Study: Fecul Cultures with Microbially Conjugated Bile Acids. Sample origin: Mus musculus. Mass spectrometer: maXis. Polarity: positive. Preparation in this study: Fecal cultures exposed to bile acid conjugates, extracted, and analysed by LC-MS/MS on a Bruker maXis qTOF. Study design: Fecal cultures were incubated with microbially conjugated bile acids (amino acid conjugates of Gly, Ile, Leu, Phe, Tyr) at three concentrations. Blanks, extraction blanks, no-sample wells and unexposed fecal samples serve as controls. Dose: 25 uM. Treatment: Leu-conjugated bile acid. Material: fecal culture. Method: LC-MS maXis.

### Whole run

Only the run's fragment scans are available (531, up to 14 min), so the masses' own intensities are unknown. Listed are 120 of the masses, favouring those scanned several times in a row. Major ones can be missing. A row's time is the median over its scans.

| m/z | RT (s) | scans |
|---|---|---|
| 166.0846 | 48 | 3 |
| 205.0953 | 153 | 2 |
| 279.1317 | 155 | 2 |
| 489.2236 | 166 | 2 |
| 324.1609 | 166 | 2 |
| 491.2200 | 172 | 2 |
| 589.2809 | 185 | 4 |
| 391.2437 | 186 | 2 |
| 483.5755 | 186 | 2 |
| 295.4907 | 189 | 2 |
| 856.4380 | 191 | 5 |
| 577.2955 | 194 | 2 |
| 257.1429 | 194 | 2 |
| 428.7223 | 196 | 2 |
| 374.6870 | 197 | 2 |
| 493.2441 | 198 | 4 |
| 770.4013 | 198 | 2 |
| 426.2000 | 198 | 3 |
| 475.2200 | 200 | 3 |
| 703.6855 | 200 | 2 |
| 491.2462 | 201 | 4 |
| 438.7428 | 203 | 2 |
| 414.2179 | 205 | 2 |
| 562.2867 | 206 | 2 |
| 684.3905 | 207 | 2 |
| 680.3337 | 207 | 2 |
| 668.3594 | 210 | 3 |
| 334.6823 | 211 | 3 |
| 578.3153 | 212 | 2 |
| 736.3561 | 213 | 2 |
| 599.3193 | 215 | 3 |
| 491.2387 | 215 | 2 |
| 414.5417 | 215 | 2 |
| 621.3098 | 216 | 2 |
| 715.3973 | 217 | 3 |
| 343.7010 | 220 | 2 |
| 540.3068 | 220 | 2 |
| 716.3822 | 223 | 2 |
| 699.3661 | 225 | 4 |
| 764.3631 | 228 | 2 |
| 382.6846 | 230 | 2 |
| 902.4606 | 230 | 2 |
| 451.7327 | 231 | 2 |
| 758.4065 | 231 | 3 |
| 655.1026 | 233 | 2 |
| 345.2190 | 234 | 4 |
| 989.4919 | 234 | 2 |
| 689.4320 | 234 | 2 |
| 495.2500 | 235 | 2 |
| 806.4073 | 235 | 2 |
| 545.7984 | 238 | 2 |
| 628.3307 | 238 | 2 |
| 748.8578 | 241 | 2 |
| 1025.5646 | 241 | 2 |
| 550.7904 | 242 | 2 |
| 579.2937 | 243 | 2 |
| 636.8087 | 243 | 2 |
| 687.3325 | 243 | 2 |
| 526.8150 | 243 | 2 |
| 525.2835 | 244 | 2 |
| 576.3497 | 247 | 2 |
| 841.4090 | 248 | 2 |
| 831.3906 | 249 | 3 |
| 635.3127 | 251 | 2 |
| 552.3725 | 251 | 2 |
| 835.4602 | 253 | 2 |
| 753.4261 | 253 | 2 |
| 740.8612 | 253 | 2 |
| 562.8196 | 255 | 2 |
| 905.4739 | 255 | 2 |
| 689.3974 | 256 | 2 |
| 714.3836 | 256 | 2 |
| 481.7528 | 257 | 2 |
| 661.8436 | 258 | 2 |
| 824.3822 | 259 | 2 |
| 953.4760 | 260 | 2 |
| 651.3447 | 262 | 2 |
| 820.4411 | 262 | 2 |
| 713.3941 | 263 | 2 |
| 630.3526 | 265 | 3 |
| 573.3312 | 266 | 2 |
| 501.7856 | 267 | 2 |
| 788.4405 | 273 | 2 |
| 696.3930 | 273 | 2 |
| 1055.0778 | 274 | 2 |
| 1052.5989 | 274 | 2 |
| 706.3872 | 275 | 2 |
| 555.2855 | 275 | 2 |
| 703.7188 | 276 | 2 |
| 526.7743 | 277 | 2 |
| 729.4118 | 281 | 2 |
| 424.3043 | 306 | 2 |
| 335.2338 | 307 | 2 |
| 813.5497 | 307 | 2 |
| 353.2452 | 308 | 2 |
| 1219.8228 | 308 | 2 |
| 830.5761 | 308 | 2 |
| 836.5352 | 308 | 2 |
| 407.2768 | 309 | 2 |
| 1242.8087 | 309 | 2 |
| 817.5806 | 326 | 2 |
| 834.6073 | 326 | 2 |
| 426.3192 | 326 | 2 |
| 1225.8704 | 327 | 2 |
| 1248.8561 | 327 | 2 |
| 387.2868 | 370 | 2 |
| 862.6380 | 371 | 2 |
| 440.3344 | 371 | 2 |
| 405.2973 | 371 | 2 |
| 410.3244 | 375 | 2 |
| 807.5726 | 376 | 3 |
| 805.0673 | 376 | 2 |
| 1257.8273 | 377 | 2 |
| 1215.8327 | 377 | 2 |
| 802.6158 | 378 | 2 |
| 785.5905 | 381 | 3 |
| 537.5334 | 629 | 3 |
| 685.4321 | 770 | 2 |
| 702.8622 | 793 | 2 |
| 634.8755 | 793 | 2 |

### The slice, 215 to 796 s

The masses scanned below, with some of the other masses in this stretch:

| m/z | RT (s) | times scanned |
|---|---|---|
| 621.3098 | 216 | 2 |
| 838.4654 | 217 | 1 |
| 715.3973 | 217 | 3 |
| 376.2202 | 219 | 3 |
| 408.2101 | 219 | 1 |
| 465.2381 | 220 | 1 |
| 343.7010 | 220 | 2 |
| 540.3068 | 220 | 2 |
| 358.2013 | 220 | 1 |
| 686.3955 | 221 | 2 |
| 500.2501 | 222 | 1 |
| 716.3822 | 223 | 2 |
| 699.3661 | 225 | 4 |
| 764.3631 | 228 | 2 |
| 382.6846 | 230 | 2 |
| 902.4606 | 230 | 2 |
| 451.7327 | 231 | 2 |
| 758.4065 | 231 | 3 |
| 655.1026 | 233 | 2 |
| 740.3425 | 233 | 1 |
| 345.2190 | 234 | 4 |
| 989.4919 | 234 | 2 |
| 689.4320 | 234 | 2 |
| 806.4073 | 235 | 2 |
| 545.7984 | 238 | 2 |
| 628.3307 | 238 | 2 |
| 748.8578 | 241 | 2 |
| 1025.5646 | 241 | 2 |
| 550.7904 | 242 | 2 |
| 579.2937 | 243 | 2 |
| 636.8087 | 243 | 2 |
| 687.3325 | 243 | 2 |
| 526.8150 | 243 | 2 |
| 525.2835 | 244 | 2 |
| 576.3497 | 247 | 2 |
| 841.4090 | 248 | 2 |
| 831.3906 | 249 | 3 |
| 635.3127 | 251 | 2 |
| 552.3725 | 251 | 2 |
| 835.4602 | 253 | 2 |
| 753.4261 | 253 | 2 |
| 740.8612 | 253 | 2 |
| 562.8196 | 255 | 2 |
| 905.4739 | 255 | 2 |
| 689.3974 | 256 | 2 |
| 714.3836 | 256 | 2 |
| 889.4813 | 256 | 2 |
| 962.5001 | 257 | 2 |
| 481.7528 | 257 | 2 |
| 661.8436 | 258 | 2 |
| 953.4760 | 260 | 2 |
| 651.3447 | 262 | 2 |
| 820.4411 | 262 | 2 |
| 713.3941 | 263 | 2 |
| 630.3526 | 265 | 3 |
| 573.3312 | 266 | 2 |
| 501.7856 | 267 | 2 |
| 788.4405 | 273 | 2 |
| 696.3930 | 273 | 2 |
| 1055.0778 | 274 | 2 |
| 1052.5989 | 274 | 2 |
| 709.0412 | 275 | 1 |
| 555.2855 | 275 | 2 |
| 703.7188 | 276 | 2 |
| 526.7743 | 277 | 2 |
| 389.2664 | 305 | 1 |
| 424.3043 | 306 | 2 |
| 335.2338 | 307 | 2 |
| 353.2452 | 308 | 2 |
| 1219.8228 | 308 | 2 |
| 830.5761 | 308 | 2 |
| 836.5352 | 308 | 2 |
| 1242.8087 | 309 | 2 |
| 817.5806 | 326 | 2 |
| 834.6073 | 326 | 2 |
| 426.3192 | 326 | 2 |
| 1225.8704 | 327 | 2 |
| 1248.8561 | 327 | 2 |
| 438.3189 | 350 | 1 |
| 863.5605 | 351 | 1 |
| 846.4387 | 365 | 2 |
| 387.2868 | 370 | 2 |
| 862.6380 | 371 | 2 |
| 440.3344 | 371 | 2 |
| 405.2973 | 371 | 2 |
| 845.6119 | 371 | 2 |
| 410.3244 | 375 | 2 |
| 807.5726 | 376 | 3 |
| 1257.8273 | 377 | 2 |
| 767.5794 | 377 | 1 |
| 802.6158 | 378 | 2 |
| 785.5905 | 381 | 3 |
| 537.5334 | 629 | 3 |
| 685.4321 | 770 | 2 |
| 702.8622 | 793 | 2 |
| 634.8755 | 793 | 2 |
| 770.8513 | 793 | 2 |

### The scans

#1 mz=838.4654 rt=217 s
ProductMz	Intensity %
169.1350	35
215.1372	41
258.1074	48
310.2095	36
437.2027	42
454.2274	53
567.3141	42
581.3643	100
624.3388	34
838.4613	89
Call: Tentatively CC(C)CC(NC(=O)C(NC(=O)C1CCCN1C(=O)C(CCC(=O)O)NC(=O)C(N)CCC(N)=O)C(C)C)C(=O)NCC(=O)N1CCCC1C(=O)NC(C(=O)O)C(C)C or a related isomer (C38H63N9O12, [M+H]+). Confidence 0.51.
Peak formulas, by exact mass:
  m/z 215.1372 C10H19N2O3+
  m/z 838.4613 C38H64N9O12+ precursor
Possible structures for C38H63N9O12 [M+H]+ (probability):
  CC(C)CC(NC(=O)C(NC(=O)C1CCCN1C(=O)C(CCC(=O)O)NC(=O)C(N)CCC(N)=O)C(C)C)C(=O)NCC(=O)N1CCCC1C(=O)NC(C(=O)O)C(C)C (30%)
  not listed (70%)

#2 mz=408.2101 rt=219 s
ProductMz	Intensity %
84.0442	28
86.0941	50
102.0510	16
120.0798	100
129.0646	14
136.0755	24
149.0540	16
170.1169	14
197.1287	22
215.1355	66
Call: Tentatively Glu-Ile-Phe, CCC(C)C(NC(=O)C(N)CCC(=O)O)C(=O)NC(Cc1ccccc1)C(=O)O or a related isomer (C20H29N3O6, [M+H]+). Confidence 0.52. Class: Polypeptides.
Peak formulas, by exact mass:
  m/z 84.0442 C4H6NO+
  m/z 86.0941 C5H12N+
  m/z 120.0798 C8H10N+
  m/z 129.0646 C5H9N2O2+
  m/z 136.0755 C8H10NO+
  m/z 149.0540 C4H9N2O4+
  m/z 170.1169 C9H16NO2+
  m/z 215.1355 C10H19N2O3+ (C10H11NO3 lost)

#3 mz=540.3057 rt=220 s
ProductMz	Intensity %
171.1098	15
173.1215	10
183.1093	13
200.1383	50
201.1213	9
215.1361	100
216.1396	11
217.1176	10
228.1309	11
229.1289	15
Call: Formula: undetermined. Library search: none.

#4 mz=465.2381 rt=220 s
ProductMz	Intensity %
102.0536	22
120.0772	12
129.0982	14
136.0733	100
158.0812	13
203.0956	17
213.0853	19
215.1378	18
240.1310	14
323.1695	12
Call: Low-mass fragments fit 102.0536 C4H8NO2+. Formula: undetermined. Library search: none.

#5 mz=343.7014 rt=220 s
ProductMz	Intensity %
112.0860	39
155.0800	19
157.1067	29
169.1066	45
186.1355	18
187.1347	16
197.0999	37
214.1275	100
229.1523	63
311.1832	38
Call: Formula: undetermined. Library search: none.

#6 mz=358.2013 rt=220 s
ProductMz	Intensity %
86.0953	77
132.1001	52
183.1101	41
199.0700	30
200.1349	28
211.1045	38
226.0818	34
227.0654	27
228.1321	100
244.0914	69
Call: Low-mass fragments fit 86.0953 C5H12N+. Often a marker: 86.0953 (leucine or isoleucine immonium); isomers are possible. Formula: undetermined. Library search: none.

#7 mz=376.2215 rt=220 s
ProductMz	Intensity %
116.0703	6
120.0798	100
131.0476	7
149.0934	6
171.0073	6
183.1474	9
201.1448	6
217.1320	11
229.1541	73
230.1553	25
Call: Best ion formula, uncertain: C20H30N3O4+. Confidence 0.56.
Peak formulas, by exact mass:
  m/z 116.0703 C5H10NO2+
  m/z 120.0798 C8H10N+
  m/z 131.0476 C9H7O+
  m/z 183.1474 C10H19N2O+ (C10H11NO3 lost)
  m/z 217.1320 C13H17N2O+ (C7H13NO3 lost)
  m/z 229.1541 C11H21N2O3+ (C9H9NO lost)
Possible structures for C20H29N3O4 [M+H]+ (probability):
  Phe-Pro-Ile, CCC(C)C(NC(=O)C1CCCN1C(=O)C(N)Cc1ccccc1)C(=O)O (37%)
  CC(C)C(NC(=O)C1CCN(C(=O)C(N)Cc2ccccc2)CC1)C(=O)O (7%)
  not listed (56%)

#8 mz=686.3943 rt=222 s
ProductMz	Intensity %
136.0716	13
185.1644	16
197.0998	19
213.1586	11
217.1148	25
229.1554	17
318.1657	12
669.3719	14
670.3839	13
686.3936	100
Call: Best ion formula, uncertain: C33H52N9O7+. This spectrum alone may not be enough to confirm it. Confidence 0.53.
Peak formulas, by exact mass:
  m/z 185.1644 C10H21N2O+
  m/z 213.1586 C11H21N2O2+
  m/z 229.1554 C16H21O+
  m/z 669.3719 C33H49N8O7+ (NH3 lost)
  m/z 686.3936 C33H52N9O7+ precursor
Possible structures for C33H51N9O7 [M+H]+ (probability):
  CCC(C)C(NC(=O)C1CCCN1C(=O)C(Cc1ccccc1)NC(=O)C1CCCN1C(=O)CNC(=O)C(N)CCCNC(=N)N)C(=O)O (31%)
  not listed (69%)

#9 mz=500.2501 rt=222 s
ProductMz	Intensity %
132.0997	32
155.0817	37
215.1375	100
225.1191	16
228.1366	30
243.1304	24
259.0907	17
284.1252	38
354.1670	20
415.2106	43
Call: Formula: undetermined. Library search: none.

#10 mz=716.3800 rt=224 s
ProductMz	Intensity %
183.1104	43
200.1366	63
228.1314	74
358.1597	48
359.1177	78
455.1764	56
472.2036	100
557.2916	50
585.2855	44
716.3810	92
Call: Likely formula C31H53N7O12 ([M+H]+, ion C31H54N7O12+). Confidence 0.80.
Peak formulas, by exact mass:
  m/z 183.1104 C9H15N2O2+
  m/z 200.1366 C9H18N3O2+
  m/z 228.1314 C10H18N3O3+
  m/z 455.1764 C19H27N4O9+
  m/z 472.2036 C19H30N5O9+
  m/z 716.3810 C31H54N7O12+ precursor

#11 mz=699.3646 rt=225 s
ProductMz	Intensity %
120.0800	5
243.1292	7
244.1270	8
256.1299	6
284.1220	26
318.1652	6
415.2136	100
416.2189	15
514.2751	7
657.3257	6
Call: Ranked ion formulas (unconfirmed): C41H49F2N4O4+ 0.38. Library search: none.

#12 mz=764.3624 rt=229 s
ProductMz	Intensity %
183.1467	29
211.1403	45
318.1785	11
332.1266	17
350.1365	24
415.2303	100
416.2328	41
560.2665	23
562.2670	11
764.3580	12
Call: Best ion formula, uncertain: C35H54N7O10S+. Confidence 0.69.
Peak formulas, by exact mass:
  m/z 183.1467 C10H19N2O+
  m/z 764.3580 C35H54N7O10S+ precursor
Possible structures for C35H53N7O10S [M+H]+ (probability):
  CC(C)CC(NC(=O)C1CCCN1C(=O)C(CCS(C)=O)NC(=O)C(NC(=O)C(N)C(C)O)C(C)O)C(=O)NC(Cc1c[nH]c2ccccc12)C(=O)O (in silico) (11%)
  CCC(C)C(NC(=O)C1CCCN1C(=O)C(CCS(C)=O)NC(=O)C(NC(=O)C(N)C(C)O)C(C)O)C(=O)NC(Cc1c[nH]c2ccccc12)C(=O)O (in silico) (4%)
  not listed (85%)

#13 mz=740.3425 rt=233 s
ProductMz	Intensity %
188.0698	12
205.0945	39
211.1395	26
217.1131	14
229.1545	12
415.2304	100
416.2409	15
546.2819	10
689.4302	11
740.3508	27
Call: Losses from the precursor: C12H20O10 to 416.2409. Formula: undetermined. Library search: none.

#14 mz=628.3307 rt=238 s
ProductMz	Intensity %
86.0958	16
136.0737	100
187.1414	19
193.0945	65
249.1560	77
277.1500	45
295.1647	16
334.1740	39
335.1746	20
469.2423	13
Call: Tentatively CC(C)CC(NC(=O)C(Cc1ccc(O)cc1)NC(=O)CNC(=O)C(CC(C)C)NC(=O)C(N)Cc1ccc(O)cc1)C(=O)O or a related isomer (C32H45N5O8, [M+H]+). Confidence 0.52.
Peak formulas, by exact mass:
  m/z 86.0958 C5H12N+
  m/z 136.0737 C8H10NO+
  m/z 187.1414 C9H19N2O2+
  m/z 193.0945 C10H13N2O2+
Possible structures for C32H45N5O8 [M+H]+ (probability):
  CC(C)CC(NC(=O)C(Cc1ccc(O)cc1)NC(=O)CNC(=O)C(CC(C)C)NC(=O)C(N)Cc1ccc(O)cc1)C(=O)O (41%)
  CCC(C)C(NC(=O)C(N)Cc1ccc(O)cc1)C(=O)NCC(=O)NC(Cc1ccc(O)cc1)C(=O)NC(CC(C)C)C(=O)O (in silico) (5%)
  not listed (54%)

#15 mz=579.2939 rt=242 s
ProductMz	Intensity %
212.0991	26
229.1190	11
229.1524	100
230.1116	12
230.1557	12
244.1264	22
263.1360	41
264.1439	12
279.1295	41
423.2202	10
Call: Formula: undetermined. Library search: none.

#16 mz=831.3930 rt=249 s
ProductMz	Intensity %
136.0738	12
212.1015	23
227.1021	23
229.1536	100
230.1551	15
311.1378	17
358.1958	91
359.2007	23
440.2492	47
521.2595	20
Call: Best ion formula, uncertain: C43H55N6O11+. Confidence 0.56.
Peak formulas, by exact mass:
  m/z 136.0738 C8H10NO+
  m/z 212.1015 C9H14N3O3+
  m/z 229.1536 C11H21N2O3+

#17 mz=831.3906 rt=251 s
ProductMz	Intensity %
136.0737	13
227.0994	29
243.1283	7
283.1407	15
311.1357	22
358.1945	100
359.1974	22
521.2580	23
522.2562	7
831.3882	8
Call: Tentatively CC(C)CC(NC(=O)C(CCC(=O)O)NC(=O)C1CCCN1C(=O)C(Cc1ccc(O)cc1)NC(=O)C(Cc1ccccc1)NC(=O)C(N)Cc1ccc(O)cc1)C(=O)O or a related isomer (C43H54N6O11, [M+H]+). Confidence 0.52. Class: Polypeptides.
Peak formulas, by exact mass:
  m/z 136.0737 C8H10NO+
  m/z 243.1283 C6H19N4O6+
  m/z 311.1357 C18H19N2O3+
  m/z 831.3882 C43H55N6O11+ precursor
Possible structures for C43H54N6O11 [M+H]+ (probability):
  CC(C)CC(NC(=O)C(CCC(=O)O)NC(=O)C1CCCN1C(=O)C(Cc1ccc(O)cc1)NC(=O)C(Cc1ccccc1)NC(=O)C(N)Cc1ccc(O)cc1)C(=O)O (38%)
  not listed (62%)

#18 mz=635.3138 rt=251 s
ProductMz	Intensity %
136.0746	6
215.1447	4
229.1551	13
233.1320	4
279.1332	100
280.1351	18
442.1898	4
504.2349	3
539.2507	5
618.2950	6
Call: Ranked ion formulas (unconfirmed): C32H47N2O11+ 0.44. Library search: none.

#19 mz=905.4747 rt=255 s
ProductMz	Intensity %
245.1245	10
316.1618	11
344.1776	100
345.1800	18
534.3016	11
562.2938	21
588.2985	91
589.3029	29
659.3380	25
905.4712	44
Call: Tentatively CC(NC(=O)C(NC(=O)C(N)Cc1ccccc1)C(C)C)C(=O)N1CCCC1C(=O)NC(Cc1ccccc1)C(=O)N1CCCC1C(=O)NC(CCC(=O)O)C(=O)NC(C(=O)O)C(C)C or a related isomer (C46H64N8O11, [M+H]+). Confidence 0.65.

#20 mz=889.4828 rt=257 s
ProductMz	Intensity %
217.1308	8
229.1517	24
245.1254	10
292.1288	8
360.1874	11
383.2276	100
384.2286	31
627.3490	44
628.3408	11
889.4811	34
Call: Tentatively CCC(C)C(NC(=O)C1CCCN1C(=O)CNC(=O)C1CCCN1C(=O)C(Cc1ccccc1)NC(=O)C1CCCN1C(=O)C(Cc1ccc(O)cc1)NC(=O)C(N)C(C)C)C(=O)O or a related isomer (C46H64N8O10, [M+H]+). Confidence 0.51.
Peak formulas, by exact mass:
  m/z 217.1308 C13H17N2O+
  m/z 889.4811 C46H65N8O10+ precursor
Possible structures for C46H64N8O10 [M+H]+ (probability):
  CCC(C)C(NC(=O)C1CCCN1C(=O)CNC(=O)C1CCCN1C(=O)C(Cc1ccccc1)NC(=O)C1CCCN1C(=O)C(Cc1ccc(O)cc1)NC(=O)C(N)C(C)C)C(=O)O (38%)
  not listed (62%)

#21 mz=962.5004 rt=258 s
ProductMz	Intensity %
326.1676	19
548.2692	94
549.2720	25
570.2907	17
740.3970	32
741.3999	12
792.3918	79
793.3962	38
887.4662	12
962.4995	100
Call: Likely formula C48H67N9O12 ([M+H]+, ion C48H68N9O12+). Confidence 0.84.
Possible structures for C48H67N9O12 [M+H]+ (probability):
  CC(NC(=O)C(N)C(C)C)C(=O)N1CCCC1C(=O)NC(Cc1ccccc1)C(=O)N1CCCC1C(=O)NC(CCC(=O)O)C(=O)NC(C(=O)NC(Cc1ccccc1)C(=O)NCC(=O)O)C(C)C (in silico) (14%)
  not listed (86%)

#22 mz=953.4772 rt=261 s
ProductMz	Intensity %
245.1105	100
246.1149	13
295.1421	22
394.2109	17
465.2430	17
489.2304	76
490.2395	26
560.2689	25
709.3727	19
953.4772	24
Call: Best ion formula, uncertain: C50H65N8O11+. Confidence 0.66.
Possible structures for C50H64N8O11 [M+H]+ (probability):
  CC(NC(=O)C(NC(=O)C(Cc1ccccc1)NC(=O)C(N)Cc1ccccc1)C(C)C)C(=O)N1CCCC1C(=O)NC(Cc1ccccc1)C(=O)N1CCCC1C(=O)NC(CCC(=O)O)C(=O)O (in silico) (12%)
  not listed (88%)

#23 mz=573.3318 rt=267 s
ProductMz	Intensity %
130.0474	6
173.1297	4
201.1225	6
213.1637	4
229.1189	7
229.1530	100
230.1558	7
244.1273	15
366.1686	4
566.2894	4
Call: Formula: undetermined. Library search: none.

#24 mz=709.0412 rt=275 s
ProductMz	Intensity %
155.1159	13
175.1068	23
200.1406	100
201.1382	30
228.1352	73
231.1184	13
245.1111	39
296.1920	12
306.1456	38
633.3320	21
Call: Formula: undetermined. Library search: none.

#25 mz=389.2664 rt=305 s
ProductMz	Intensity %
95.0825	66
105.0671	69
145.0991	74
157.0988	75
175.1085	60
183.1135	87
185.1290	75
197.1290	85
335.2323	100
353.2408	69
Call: Composition C24H37O4+; not identified further. Confidence 1.00.
Peak formulas, by exact mass:
  m/z 145.0991 C11H13+
  m/z 157.0988 C12H13+
  m/z 175.1085 C12H15O+
  m/z 183.1135 C14H15+
  m/z 185.1290 C14H17+
  m/z 197.1290 C15H17+ (C9H20O4 lost)
  m/z 335.2323 C24H31O+ (3 H2O lost)
  m/z 353.2408 C24H33O2+ (2 H2O lost)

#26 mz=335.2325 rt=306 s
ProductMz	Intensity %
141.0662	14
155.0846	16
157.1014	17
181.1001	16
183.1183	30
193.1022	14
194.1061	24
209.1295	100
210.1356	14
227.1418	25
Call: Best ion formula, uncertain: C24H31O+. Possibly formed in the source. Confidence 0.77.
Peak formulas, by exact mass:
  m/z 155.0846 C12H11+ (C12H20O lost)
  m/z 157.1014 C12H13+ (C12H18O lost)
  m/z 181.1001 C14H13+ (C10H18O lost)
  m/z 209.1295 C16H17+ (C8H14O lost)
  m/z 227.1418 C16H19O+ (C8H12 lost)

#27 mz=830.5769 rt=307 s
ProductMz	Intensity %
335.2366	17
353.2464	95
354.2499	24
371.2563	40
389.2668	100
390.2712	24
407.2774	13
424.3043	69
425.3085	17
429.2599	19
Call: Likely 3-alpha-7-beta-12-keto, CC(CCC(=O)O)C1CCC2C3C(O)CC4CC(O)CCC4(C)C3CC(=O)C12C (C24H38O5, [2M+NH4]+). Confidence 0.74. Class: Steroids and steroid derivatives. Another ion of the same compound would help confirm this.
Peak formulas, by exact mass:
  m/z 371.2563 C24H35O3+
  m/z 389.2668 C24H37O4+
  m/z 407.2774 C24H39O5+
  m/z 424.3043 C24H42NO5+
  m/z 429.2599 C26H37O5+

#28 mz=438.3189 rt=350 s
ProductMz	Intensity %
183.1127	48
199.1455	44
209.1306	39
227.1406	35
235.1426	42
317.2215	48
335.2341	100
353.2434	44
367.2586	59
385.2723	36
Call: Tentatively COC(=O)CCC(C)C1CCC2C3C(=O)CC4CC(O)CCC4(C)C3CC(O)C12C (C25H40O5, [M+NH4]+). Confidence 0.61.
Peak formulas, by exact mass:
  m/z 199.1455 C15H19+
  m/z 209.1306 C16H17+
  m/z 227.1406 C16H19O+
  m/z 335.2341 C24H31O+
  m/z 353.2434 C24H33O2+
  m/z 367.2586 C25H35O2+
  m/z 385.2723 C25H37O3+ (2 H2O + NH3 lost)
Possible structures for C25H40O5 [M+NH4]+ (probability):
  COC(=O)CCC(C)C1CCC2C3C(=O)CC4CC(O)CCC4(C)C3CC(O)C12C (61%)
  not listed (39%)

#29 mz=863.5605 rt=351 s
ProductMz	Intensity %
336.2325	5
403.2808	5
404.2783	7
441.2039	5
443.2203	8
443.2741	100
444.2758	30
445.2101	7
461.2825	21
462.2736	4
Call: Appears at about the same time as scan 28, and together they fit one molecule, C25H40O5, as [M+NH4]+ there and [2M+Na]+ here. So this ion is probably C50H80NaO10+.

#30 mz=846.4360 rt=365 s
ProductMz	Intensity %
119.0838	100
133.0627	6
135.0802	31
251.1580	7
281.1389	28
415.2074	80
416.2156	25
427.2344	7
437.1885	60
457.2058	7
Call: Best ion formula, uncertain: C48H64NO12+. Another ion of the same compound would help confirm this. Confidence 0.68.
Peak formulas, by exact mass:
  m/z 119.0838 C9H11+
  m/z 133.0627 C9H9O+
  m/z 135.0802 C9H11O+
  m/z 415.2074 C24H31O6+
  m/z 427.2344 C33H31+

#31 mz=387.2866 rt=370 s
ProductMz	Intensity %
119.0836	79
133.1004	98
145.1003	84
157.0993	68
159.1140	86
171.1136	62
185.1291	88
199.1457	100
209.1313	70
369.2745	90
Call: Composition C25H39O3+; not identified further. Possibly formed in the source. Confidence 1.00.
Peak formulas, by exact mass:
  m/z 119.0836 C9H11+
  m/z 133.1004 C10H13+
  m/z 145.1003 C11H13+
  m/z 157.0993 C12H13+
  m/z 159.1140 C12H15+
  m/z 171.1136 C13H15+
  m/z 185.1291 C14H17+
  m/z 199.1457 C15H19+ (C10H20O3 lost)
  m/z 209.1313 C16H17+
  m/z 369.2745 C25H37O2+ (H2O lost)

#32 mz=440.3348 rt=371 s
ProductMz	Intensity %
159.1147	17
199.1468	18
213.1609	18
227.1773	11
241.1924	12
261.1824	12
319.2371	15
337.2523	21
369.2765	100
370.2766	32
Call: [M+NH4]+ of C25H42O5; probably Cholic Acid, Methyl Ester, COC(=O)CCC(C)C1CCC2C3C(O)CC4CC(O)CCC4(C)C3CC(O)C12C or a near isomer. Confidence 0.88.
Peak formulas, by exact mass:
  m/z 159.1147 C12H15+
  m/z 199.1468 C15H19+
  m/z 213.1609 C16H21+
  m/z 227.1773 C17H23+
  m/z 241.1924 C18H25+
  m/z 337.2523 C24H33O+
  m/z 369.2765 C25H37O2+
Possible structures for C25H42O5 [M+NH4]+ (probability):
  Cholic Acid, Methyl Ester, COC(=O)CCC(C)C1CCC2C3C(O)CC4CC(O)CCC4(C)C3CC(O)C12C (26%)
  CC(CC(C)C1CCC2C3C(O)CC4CC(O)CCC4(C)C3CC(O)C12C)C(=O)O (6%)
  COC(=O)CCC(C)C1CC(O)C2C3C(O)CC4CC(O)CCC4(C)C3CCC12C (3%)
  not listed (65%)

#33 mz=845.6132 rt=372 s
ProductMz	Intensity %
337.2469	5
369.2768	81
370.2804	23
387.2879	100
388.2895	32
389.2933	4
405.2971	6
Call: Comes out with scan 32, and together they fit one molecule, C25H42O5, as [M+NH4]+ there and [2M+H]+ here. So this ion is probably C50H85O10+.
Peak formulas, by exact mass:
  m/z 337.2469 C24H33O+
  m/z 369.2768 C25H37O2+
  m/z 387.2879 C25H39O3+
  m/z 405.2971 C25H41O4+

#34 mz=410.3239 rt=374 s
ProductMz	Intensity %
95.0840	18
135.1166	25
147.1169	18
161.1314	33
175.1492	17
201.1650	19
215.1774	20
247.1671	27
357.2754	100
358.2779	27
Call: Level 3: C24H40O4 | [M+NH4]+ | Deoxycholic acid or isomer | CC(CCC(=O)O)C1CCC2C3CCC4CC(O)CCC4(C)C3CC(O)C12C Alternative with the same formula: ChenoDeoxyCholic acid (CC(CCC(=O)O)C1CCC2C3C(O)CC4CC(O)CCC4(C)C3CCC12C).
Peak formulas, by exact mass:
  m/z 95.0840 C7H11+
  m/z 135.1166 C10H15+
  m/z 147.1169 C11H15+
  m/z 161.1314 C12H17+
  m/z 215.1774 C16H23+
  m/z 357.2754 C24H37O2+ (2 H2O + NH3 lost)

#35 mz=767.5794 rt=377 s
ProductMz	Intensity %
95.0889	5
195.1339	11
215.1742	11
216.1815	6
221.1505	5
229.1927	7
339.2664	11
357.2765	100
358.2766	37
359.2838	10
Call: Composition C48H79O7+; not identified further. Confidence 0.97.
Peak formulas, by exact mass:
  m/z 221.1505 C14H21O2+
  m/z 229.1927 C17H25+
  m/z 339.2664 C24H35O+
  m/z 357.2765 C24H37O2+

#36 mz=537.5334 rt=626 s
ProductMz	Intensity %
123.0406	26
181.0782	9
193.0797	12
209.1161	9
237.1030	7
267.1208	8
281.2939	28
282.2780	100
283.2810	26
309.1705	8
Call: Likely formula C34H68N2O2 ([M+H]+, ion C34H69N2O2+). This scan alone may not settle the call. Confidence 0.71.
Peak formulas, by exact mass:
  m/z 281.2939 C18H37N2+
  m/z 282.2780 C18H36NO+
Possible structures for C34H68N2O2 [M+H]+ (probability):
  N-[2-(hexadecanoylamino)ethyl]hexadecanamide, CCCCCCCCCCCCCCCC(=O)NCCNC(=O)CCCCCCCCCCCCCCC (25%)
  2-hexyl-N-[2-(2-hexyldecanoylamino)ethyl]decanamide, CCCCCCCCC(CCCCCC)C(=O)NCCNC(=O)C(CCCCCC)CCCCCCCC (3%)
  not listed (72%)

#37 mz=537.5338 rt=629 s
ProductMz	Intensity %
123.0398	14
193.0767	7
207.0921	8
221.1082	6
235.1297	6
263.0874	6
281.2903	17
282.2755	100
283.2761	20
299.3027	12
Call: Likely formula C34H68N2O2 ([M+H]+, ion C34H69N2O2+). This scan alone may not settle the call. Confidence 0.71.
Peak formulas, by exact mass:
  m/z 281.2903 C18H37N2+
  m/z 282.2755 C18H36NO+
  m/z 299.3027 C18H39N2O+
Possible structures for C34H68N2O2 [M+H]+ (probability):
  N-[2-(hexadecanoylamino)ethyl]hexadecanamide, CCCCCCCCCCCCCCCC(=O)NCCNC(=O)CCCCCCCCCCCCCCC (25%)
  2-hexyl-N-[2-(2-hexyldecanoylamino)ethyl]decanamide, CCCCCCCCC(CCCCCC)C(=O)NCCNC(=O)C(CCCCCC)CCCCCCCC (3%)
  not listed (72%)

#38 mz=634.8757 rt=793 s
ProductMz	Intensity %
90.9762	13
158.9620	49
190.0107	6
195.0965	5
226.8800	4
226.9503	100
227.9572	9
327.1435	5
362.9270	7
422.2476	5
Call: Likely salt cluster ion. Confidence 0.80.

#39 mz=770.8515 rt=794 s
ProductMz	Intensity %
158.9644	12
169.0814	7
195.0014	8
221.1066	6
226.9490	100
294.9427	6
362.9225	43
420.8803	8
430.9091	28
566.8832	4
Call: Likely salt cluster ion. This scan alone may not settle the call. Confidence 0.88.

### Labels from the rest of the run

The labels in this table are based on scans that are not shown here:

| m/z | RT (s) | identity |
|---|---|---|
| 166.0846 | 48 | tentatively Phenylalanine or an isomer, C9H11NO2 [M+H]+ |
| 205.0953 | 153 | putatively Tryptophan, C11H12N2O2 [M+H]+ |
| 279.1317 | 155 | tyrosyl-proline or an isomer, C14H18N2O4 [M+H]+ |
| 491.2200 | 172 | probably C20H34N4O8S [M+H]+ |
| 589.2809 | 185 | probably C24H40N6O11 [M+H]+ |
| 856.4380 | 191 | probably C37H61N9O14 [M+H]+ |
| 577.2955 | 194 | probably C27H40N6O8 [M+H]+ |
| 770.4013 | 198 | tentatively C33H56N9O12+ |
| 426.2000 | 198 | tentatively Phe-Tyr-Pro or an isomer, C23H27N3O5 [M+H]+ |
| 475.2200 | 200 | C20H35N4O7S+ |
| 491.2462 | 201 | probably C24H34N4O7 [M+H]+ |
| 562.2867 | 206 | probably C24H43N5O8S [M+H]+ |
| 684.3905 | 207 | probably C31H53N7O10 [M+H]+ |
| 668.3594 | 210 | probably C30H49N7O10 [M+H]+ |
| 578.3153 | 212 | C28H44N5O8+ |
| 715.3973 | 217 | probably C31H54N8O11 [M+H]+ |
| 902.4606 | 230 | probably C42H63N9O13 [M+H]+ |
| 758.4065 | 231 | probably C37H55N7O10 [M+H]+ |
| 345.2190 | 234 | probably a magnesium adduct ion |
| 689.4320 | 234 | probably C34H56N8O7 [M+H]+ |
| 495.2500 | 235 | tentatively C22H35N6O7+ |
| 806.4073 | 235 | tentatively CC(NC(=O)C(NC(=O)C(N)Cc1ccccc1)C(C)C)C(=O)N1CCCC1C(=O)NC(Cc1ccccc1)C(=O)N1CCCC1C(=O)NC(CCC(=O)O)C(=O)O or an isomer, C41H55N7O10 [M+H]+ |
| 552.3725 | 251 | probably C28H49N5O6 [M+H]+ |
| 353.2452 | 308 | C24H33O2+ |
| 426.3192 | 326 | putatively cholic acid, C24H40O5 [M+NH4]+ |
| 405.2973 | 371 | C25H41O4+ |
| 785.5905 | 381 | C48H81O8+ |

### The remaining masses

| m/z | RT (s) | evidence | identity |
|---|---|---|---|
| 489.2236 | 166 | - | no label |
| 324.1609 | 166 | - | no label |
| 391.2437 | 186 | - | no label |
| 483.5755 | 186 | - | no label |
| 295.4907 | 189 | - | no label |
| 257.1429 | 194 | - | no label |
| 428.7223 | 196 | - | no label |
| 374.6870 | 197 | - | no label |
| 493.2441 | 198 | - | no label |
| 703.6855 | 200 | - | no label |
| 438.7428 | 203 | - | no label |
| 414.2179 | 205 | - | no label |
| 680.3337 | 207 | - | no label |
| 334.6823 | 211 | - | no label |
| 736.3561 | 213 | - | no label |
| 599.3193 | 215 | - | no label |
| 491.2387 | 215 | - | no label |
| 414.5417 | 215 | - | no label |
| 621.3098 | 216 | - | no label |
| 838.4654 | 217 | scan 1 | tentatively CC(C)CC(NC(=O)C(NC(=O)C1CCCN1C(=O)C(CCC(=O)O)NC(=O)C(N)CCC(N)=O)C(C)C)C(=O)NCC(=O)N1CCCC1C(=O)NC(C(=O)O)C(C)C or an isomer, C38H63N9O12 [M+H]+ |
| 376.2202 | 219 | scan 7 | tentatively C20H30N3O4+ |
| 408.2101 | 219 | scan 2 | tentatively Glu-Ile-Phe or an isomer, C20H29N3O6 [M+H]+ |
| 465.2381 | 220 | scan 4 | no label |
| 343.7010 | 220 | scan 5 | no label |
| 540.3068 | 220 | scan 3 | no label |
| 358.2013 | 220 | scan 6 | no label |
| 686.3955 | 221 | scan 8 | tentatively C33H52N9O7+ |
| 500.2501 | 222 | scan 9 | no label |
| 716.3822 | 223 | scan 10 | probably C31H53N7O12 [M+H]+ |
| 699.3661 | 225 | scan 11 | no label |
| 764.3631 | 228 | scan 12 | tentatively C35H54N7O10S+ |
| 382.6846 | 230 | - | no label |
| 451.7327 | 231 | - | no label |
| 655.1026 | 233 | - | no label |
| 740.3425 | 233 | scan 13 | no label |
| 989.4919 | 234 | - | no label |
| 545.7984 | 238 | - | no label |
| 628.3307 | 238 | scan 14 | tentatively CC(C)CC(NC(=O)C(Cc1ccc(O)cc1)NC(=O)CNC(=O)C(CC(C)C)NC(=O)C(N)Cc1ccc(O)cc1)C(=O)O or an isomer, C32H45N5O8 [M+H]+ |
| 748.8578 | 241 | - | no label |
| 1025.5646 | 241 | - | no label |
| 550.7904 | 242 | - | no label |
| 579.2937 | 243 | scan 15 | no label |
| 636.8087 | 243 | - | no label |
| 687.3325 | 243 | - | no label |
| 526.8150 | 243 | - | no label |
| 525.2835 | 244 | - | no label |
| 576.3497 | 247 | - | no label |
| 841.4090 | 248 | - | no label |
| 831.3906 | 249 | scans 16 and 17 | tentatively CC(C)CC(NC(=O)C(CCC(=O)O)NC(=O)C1CCCN1C(=O)C(Cc1ccc(O)cc1)NC(=O)C(Cc1ccccc1)NC(=O)C(N)Cc1ccc(O)cc1)C(=O)O or an isomer, C43H54N6O11 [M+H]+ |
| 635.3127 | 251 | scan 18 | no label |
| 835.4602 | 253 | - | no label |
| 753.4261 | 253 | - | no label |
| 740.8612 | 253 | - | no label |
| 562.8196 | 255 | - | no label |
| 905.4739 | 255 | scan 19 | tentatively CC(NC(=O)C(NC(=O)C(N)Cc1ccccc1)C(C)C)C(=O)N1CCCC1C(=O)NC(Cc1ccccc1)C(=O)N1CCCC1C(=O)NC(CCC(=O)O)C(=O)NC(C(=O)O)C(C)C or an isomer, C46H64N8O11 [M+H]+ |
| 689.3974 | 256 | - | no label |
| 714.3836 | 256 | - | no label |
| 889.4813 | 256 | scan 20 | tentatively CCC(C)C(NC(=O)C1CCCN1C(=O)CNC(=O)C1CCCN1C(=O)C(Cc1ccccc1)NC(=O)C1CCCN1C(=O)C(Cc1ccc(O)cc1)NC(=O)C(N)C(C)C)C(=O)O or an isomer, C46H64N8O10 [M+H]+ |
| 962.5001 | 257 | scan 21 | probably C48H67N9O12 [M+H]+ |
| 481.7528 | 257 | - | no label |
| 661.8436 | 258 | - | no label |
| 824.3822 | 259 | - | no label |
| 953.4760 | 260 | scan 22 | tentatively C50H65N8O11+ |
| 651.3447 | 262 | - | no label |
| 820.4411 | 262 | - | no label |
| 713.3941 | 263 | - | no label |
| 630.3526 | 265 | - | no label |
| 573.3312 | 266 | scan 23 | no label |
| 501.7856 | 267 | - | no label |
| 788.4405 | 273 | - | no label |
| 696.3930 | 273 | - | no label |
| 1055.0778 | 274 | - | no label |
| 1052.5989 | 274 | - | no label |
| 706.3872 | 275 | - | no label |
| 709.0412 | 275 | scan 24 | no label |
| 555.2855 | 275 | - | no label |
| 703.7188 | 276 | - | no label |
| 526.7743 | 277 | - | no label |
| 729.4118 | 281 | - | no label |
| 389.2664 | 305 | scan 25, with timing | probably [M+H-H2O]+ of the molecule that gives 830.5761 (likely 3-alpha-7-beta-12-keto) |
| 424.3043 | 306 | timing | probably [M+NH4]+ of the molecule that gives 830.5761 (likely 3-alpha-7-beta-12-keto) |
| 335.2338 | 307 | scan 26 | tentatively C24H31O+ |
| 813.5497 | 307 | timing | probably [2M+H]+ of the molecule that gives 830.5761 (likely 3-alpha-7-beta-12-keto) |
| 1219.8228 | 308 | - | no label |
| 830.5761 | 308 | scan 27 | likely 3-alpha-7-beta-12-keto, C24H38O5 [2M+NH4]+ |
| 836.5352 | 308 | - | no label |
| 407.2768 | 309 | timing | probably [M+H]+ of the molecule that gives 830.5761 (likely 3-alpha-7-beta-12-keto) |
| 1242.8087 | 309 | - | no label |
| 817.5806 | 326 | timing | probably [2M+H]+ of the molecule that gives 426.3192 (putatively cholic acid) |
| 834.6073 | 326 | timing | probably [2M+NH4]+ of the molecule that gives 426.3192 (putatively cholic acid) |
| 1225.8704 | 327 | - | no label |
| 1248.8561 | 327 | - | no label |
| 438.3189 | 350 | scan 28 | tentatively COC(=O)CCC(C)C1CCC2C3C(=O)CC4CC(O)CCC4(C)C3CC(O)C12C, C25H40O5 [M+NH4]+ |
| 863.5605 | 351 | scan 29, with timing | probably [2M+Na]+ of the molecule that gives 438.3189 (C25H40O5) |
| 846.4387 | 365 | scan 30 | tentatively C48H64NO12+ |
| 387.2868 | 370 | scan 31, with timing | probably [M+H-2H2O]+ of the molecule that gives 440.3344 (likely Cholic Acid, Methyl Ester or an isomer) |
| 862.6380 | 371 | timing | probably [2M+NH4]+ of the molecule that gives 440.3344 (likely Cholic Acid, Methyl Ester or an isomer) |
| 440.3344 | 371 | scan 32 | likely Cholic Acid, Methyl Ester or an isomer, C25H42O5 [M+NH4]+ |
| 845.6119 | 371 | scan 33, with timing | probably [2M+H]+ of the molecule that gives 440.3344 (likely Cholic Acid, Methyl Ester or an isomer) |
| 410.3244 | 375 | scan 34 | tentatively Deoxycholic acid or an isomer, C24H40O4 [M+NH4]+ |
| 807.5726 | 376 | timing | probably [2M+Na]+ of the molecule that gives 410.3244 (tentatively Deoxycholic acid or an isomer) |
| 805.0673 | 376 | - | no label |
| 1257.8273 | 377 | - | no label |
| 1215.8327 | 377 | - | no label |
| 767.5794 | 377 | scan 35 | C48H79O7+ |
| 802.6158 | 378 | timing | probably [2M+NH4]+ of the molecule that gives 410.3244 (tentatively Deoxycholic acid or an isomer) |
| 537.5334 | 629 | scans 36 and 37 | probably C34H68N2O2 [M+H]+ |
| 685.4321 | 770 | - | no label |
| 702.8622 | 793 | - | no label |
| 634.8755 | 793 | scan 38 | probably a salt cluster ion |
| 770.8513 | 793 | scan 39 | probably a salt cluster ion |

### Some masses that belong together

- At 308 s, 5 masses probably come from one molecule, likely 3-alpha-7-beta-12-keto (C24H38O5): 830.5761 [2M+NH4]+, 407.2768 [M+H]+, 424.3043 [M+NH4]+, 389.2664 [M+H-H2O]+ and 813.5497 [2M+H]+.
- At 326 s, 3 masses probably come from one molecule, putatively cholic acid (C24H40O5): 426.3192 [M+NH4]+, 817.5806 [2M+H]+ and 834.6073 [2M+NH4]+.
- At 350 s, 2 masses probably come from one molecule, tentatively COC(=O)CCC(C)C1CCC2C3C(=O)CC4CC(O)CCC4(C)C3CC(O)C12C (C25H40O5): 438.3189 [M+NH4]+ and 863.5605 [2M+Na]+.
- At 371 s, 4 masses probably come from one molecule, likely Cholic Acid, Methyl Ester or an isomer (C25H42O5): 440.3344 [M+NH4]+, 387.2868 [M+H-2H2O]+, 845.6119 [2M+H]+ and 862.6380 [2M+NH4]+.
- At 375 s, 3 masses probably come from one molecule, tentatively Deoxycholic acid or an isomer (C24H40O4): 410.3244 [M+NH4]+, 807.5726 [2M+Na]+ and 802.6158 [2M+NH4]+.